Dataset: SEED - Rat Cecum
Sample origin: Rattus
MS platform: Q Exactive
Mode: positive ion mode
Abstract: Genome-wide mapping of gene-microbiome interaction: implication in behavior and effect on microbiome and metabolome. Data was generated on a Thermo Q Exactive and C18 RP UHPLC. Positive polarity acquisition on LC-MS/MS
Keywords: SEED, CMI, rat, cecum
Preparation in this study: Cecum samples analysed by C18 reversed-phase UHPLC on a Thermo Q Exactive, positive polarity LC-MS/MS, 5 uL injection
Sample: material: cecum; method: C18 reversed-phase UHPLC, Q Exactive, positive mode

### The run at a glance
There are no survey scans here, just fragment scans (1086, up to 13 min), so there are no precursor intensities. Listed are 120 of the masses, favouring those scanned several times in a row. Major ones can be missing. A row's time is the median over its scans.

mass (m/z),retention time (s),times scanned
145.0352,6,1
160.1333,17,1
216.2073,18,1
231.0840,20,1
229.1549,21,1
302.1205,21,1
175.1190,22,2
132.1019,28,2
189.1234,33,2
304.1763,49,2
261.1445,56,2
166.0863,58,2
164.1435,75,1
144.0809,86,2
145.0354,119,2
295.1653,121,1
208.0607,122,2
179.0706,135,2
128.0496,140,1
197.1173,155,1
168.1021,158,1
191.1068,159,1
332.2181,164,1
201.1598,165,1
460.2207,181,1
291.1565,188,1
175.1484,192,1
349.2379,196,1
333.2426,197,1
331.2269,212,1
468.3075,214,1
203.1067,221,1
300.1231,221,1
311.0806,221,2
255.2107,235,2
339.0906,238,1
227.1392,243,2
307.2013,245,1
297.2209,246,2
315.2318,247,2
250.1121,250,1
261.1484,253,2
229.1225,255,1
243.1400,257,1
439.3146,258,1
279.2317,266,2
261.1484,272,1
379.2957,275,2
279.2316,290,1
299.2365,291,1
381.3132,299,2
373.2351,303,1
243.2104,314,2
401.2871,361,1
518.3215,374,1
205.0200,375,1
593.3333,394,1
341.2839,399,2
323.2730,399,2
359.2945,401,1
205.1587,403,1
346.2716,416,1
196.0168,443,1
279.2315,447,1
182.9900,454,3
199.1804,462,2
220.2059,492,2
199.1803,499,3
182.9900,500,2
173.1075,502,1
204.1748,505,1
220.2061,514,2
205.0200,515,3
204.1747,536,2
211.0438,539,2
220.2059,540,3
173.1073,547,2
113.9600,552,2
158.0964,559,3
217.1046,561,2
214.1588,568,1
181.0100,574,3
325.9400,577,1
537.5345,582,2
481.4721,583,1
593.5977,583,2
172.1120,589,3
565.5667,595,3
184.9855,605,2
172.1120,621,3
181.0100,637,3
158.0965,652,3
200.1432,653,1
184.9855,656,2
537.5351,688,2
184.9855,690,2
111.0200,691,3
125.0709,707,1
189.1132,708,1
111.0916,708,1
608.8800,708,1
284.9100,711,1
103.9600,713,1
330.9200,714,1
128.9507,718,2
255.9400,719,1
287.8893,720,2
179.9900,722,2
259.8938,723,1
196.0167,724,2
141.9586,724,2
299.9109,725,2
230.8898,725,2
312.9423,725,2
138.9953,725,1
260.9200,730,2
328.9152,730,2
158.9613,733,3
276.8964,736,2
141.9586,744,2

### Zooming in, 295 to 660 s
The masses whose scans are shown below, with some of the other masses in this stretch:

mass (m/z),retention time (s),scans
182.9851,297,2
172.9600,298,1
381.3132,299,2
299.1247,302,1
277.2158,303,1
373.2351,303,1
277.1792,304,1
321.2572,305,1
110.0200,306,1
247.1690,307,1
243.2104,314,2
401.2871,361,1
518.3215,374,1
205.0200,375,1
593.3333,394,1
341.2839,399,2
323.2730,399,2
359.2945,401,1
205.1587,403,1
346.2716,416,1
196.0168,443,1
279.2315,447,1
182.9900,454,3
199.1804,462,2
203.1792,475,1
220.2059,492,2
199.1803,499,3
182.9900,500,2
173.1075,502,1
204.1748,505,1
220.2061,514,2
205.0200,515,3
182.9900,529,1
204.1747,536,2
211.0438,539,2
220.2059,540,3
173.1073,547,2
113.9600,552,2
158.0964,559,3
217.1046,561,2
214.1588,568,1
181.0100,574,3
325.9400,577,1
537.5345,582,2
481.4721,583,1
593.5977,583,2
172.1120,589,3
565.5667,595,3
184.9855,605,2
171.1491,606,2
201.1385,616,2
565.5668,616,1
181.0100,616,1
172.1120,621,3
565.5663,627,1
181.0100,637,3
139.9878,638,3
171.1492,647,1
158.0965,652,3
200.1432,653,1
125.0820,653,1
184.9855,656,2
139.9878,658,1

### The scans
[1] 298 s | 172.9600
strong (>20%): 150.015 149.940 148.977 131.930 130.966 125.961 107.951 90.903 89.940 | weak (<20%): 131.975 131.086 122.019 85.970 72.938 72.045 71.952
Likely inorganic or metal-containing ion.

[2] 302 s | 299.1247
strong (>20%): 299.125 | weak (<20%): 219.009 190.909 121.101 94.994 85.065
Ion formula C16H20NaO4+; adduct and structure open. Another ion of the same compound would help confirm this.
Annotated peaks: 299.125 C16H20NaO4+ (precursor); 121.101 C9H13+; 85.065 C5H9O+

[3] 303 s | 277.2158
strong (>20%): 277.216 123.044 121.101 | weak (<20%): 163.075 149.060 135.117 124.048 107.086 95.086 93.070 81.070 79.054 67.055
C18H29O2+; most likely C18H28O2 as [M+H]+. No structure assigned. A better scan would help confirm this.
Annotated peaks: 277.216 C18H29O2+ (precursor); 163.075 C10H11O2+; 149.060 C9H9O2+; 135.117 C10H15+; 123.044 C7H7O2+; 121.101 C9H13+; 107.086 C8H11+; 95.086 C7H11+; 93.070 C7H9+; 81.070 C6H9+; 79.054 C6H7+; 67.055 C5H7+

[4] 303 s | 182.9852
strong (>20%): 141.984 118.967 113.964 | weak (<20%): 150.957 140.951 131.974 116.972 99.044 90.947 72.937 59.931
Likely inorganic or metal-containing ion.

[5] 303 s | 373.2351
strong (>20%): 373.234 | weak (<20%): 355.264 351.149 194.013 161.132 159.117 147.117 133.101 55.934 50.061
Tentative composition C21H34NaO4+. A better scan would help confirm this.

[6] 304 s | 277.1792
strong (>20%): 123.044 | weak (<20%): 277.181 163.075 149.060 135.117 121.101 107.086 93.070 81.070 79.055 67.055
Ion formula C17H25O3+; adduct and structure open.
Annotated peaks: 277.181 C17H25O3+ (precursor); 163.075 C10H11O2+; 149.060 C9H9O2+; 135.117 C10H15+; 123.044 C7H7O2+; 121.101 C9H13+; 107.086 C8H11+; 93.070 C7H9+; 81.070 C6H9+; 79.055 C6H7+; 67.055 C5H7+

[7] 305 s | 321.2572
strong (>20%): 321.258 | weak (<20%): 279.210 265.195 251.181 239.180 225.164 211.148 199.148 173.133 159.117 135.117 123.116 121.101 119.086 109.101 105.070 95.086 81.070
Tentative composition C24H33+.
Annotated peaks: 321.258 C24H33+ (precursor); 279.210 C21H27+ (C3H6 lost); 265.195 C20H25+ (C4H8 lost); 239.180 C18H23+ (C6H10 lost); 225.164 C17H21+ (C7H12 lost); 211.148 C16H19+; 199.148 C15H19+; 173.133 C13H17+; 159.117 C12H15+; 135.117 C10H15+; 123.116 C9H15+; 121.101 C9H13+; 119.086 C9H11+; 109.101 C8H13+; 105.070 C8H9+; 95.086 C7H11+; 81.070 C6H9+
Ranked candidates for C24H36O2 [M+H-2H2O]+: 0.39 CC12CCC(O)CC1=CC(O)C1C2CCC2(C)C(C3=CCCC3)CCC12; 0.08 CC12CCC(C3=CCCC3)CC1=CC(O)C1C2CCC2(C)C(O)CCC12; 0.53 none of these

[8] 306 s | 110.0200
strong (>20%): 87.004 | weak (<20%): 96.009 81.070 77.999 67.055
Likely inorganic or metal-containing ion. A better scan would help confirm this.

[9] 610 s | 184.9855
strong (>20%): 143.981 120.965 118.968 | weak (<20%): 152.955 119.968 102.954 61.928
Likely inorganic or metal-containing ion.

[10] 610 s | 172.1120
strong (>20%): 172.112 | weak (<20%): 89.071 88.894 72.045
Tentative composition C12H14N+. A better scan would help confirm this.

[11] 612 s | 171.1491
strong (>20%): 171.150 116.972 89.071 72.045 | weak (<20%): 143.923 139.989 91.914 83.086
[M+H]+ of C9H18N2O; best candidate, uncertain: 3-Cyclohexyl-1,1-dimethylurea, CN(C)C(=O)NC1CCCCC1.
Annotated peaks: 171.150 C9H19N2O+ (precursor); 89.071 C3H9N2O+ (C6H10 lost); 83.086 C6H11+ (C3H8N2O lost); 72.045 C3H6NO+ (C6H13N lost)
Ranked candidates for C9H18N2O [M+H]+: 0.57 3-Cyclohexyl-1,1-dimethylurea, CN(C)C(=O)NC1CCCCC1; 0.43 none of these

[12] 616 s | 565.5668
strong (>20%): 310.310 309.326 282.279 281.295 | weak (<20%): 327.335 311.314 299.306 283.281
[M+H]+ of C36H72N2O2; probably N-[2-(hexadecanoylamino)ethyl]octadecanamide, CCCCCCCCCCCCCCCCCC(=O)NCCNC(=O)CCCCCCCCCCCCCCC or a near isomer. Likely class: Fatty Acyls.
Annotated peaks: 310.310 C20H40NO+; 309.326 C20H41N2+; 299.306 C18H39N2O+; 282.279 C18H36NO+; 281.295 C18H37N2+

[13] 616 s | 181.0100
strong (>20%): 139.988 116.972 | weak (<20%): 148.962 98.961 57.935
Likely inorganic or metal-containing ion.

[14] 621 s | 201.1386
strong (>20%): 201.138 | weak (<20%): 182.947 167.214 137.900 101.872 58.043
Tentative composition C13H17N2+. A better scan would help confirm this.

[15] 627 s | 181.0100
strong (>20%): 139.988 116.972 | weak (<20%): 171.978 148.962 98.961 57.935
Likely inorganic or metal-containing ion.

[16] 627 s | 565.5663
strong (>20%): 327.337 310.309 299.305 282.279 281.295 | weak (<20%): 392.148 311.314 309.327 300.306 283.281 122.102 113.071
[M+H]+ of C36H72N2O2; probably N-[2-(hexadecanoylamino)ethyl]octadecanamide, CCCCCCCCCCCCCCCCCC(=O)NCCNC(=O)CCCCCCCCCCCCCCC or a near isomer. Likely class: Fatty Acyls.
Annotated peaks: 327.337 C20H43N2O+; 310.309 C20H40NO+; 309.327 C20H41N2+; 299.305 C18H39N2O+; 282.279 C18H36NO+; 281.295 C18H37N2+; 113.071 C5H9N2O+

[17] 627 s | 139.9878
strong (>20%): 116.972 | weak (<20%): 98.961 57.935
Likely inorganic or metal-containing ion.

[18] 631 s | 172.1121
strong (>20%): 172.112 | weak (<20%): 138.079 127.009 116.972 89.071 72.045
Tentative composition C12H14N+. A better scan would help confirm this.

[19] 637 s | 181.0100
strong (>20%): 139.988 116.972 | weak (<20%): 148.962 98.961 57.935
Likely inorganic or metal-containing ion.

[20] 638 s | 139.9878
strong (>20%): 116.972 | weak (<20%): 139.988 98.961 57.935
Likely inorganic or metal-containing ion.

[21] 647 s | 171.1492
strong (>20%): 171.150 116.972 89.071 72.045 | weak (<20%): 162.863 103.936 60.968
[M+H]+ of C9H18N2O; best candidate, uncertain: 3-Cyclohexyl-1,1-dimethylurea, CN(C)C(=O)NC1CCCCC1.
Annotated peaks: 171.150 C9H19N2O+ (precursor); 89.071 C3H9N2O+ (C6H10 lost); 72.045 C3H6NO+ (C6H13N lost)
Ranked candidates for C9H18N2O [M+H]+: 0.56 3-Cyclohexyl-1,1-dimethylurea, CN(C)C(=O)NC1CCCCC1; 0.44 none of these

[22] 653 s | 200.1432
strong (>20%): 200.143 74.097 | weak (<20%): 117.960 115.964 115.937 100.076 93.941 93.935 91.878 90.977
Ion formula C14H18N+; adduct and structure open. A better scan would help confirm this.

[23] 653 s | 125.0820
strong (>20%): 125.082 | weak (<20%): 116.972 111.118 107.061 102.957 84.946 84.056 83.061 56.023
Fragments with one fitting formula: 84.056 C3H6N3+, 83.061 C4H7N2+.

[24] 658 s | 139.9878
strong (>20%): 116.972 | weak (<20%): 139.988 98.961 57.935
Likely inorganic or metal-containing ion.

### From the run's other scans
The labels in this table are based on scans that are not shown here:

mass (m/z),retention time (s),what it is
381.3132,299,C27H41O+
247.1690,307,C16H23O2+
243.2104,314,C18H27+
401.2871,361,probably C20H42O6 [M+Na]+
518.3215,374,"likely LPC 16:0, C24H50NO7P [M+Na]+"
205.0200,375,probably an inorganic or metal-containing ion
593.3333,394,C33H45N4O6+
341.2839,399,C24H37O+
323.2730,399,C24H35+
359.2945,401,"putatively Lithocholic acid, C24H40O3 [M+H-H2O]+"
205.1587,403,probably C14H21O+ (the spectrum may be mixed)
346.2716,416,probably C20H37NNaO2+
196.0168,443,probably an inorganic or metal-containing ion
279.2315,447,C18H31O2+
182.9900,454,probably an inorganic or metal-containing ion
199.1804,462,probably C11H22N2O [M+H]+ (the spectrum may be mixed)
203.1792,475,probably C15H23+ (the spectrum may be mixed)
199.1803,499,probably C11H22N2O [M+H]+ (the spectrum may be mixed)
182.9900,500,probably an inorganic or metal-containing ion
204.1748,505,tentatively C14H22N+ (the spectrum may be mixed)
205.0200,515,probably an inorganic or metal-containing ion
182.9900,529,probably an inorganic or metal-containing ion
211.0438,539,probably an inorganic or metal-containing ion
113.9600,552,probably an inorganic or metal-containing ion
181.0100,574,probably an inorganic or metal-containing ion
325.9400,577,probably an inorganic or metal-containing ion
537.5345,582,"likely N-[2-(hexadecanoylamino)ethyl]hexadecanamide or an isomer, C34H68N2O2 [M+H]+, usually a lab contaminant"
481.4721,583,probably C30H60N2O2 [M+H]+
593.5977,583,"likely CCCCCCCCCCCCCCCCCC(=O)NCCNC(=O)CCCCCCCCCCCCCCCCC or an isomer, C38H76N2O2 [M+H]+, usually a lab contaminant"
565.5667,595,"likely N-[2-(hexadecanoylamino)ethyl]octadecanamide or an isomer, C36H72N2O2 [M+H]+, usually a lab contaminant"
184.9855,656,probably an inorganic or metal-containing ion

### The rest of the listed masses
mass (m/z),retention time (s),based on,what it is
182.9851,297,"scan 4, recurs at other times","probably an inorganic or metal-containing ion (perhaps background, or a peak's tail)"
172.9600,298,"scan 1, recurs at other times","probably an inorganic or metal-containing ion (perhaps background, or a peak's tail)"
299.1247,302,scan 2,probably C16H20NaO4+
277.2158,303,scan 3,probably C18H28O2 [M+H]+
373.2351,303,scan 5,tentatively C21H34NaO4+
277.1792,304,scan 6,C17H25O3+
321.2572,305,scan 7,tentatively C24H33+
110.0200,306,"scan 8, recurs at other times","probably an inorganic or metal-containing ion (perhaps background, or a peak's tail)"
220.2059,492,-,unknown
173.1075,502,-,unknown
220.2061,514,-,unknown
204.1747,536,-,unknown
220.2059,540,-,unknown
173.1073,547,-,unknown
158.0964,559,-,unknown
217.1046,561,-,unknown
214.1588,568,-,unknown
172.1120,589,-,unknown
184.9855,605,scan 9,probably an inorganic or metal-containing ion
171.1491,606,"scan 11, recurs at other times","tentatively 3-Cyclohexyl-1,1-dimethylurea, C9H18N2O [M+H]+ (perhaps background, or a peak's tail)"
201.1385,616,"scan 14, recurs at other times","tentatively C13H17N2+ (perhaps background, or a peak's tail)"
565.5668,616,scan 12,"likely N-[2-(hexadecanoylamino)ethyl]octadecanamide or an isomer, C36H72N2O2 [M+H]+, usually a lab contaminant"
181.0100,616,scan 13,probably an inorganic or metal-containing ion
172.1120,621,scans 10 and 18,tentatively C12H14N+
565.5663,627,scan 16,"likely N-[2-(hexadecanoylamino)ethyl]octadecanamide or an isomer, C36H72N2O2 [M+H]+, usually a lab contaminant"
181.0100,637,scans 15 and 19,probably an inorganic or metal-containing ion
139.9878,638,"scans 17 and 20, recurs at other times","probably an inorganic or metal-containing ion (perhaps background, or a peak's tail)"
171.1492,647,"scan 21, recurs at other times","tentatively 3-Cyclohexyl-1,1-dimethylurea, C9H18N2O [M+H]+ (perhaps background, or a peak's tail)"
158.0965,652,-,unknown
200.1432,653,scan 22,probably C14H18N+
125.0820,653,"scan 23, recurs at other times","unknown (perhaps background, or a peak's tail)"
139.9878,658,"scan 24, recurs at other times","probably an inorganic or metal-containing ion (perhaps background, or a peak's tail)"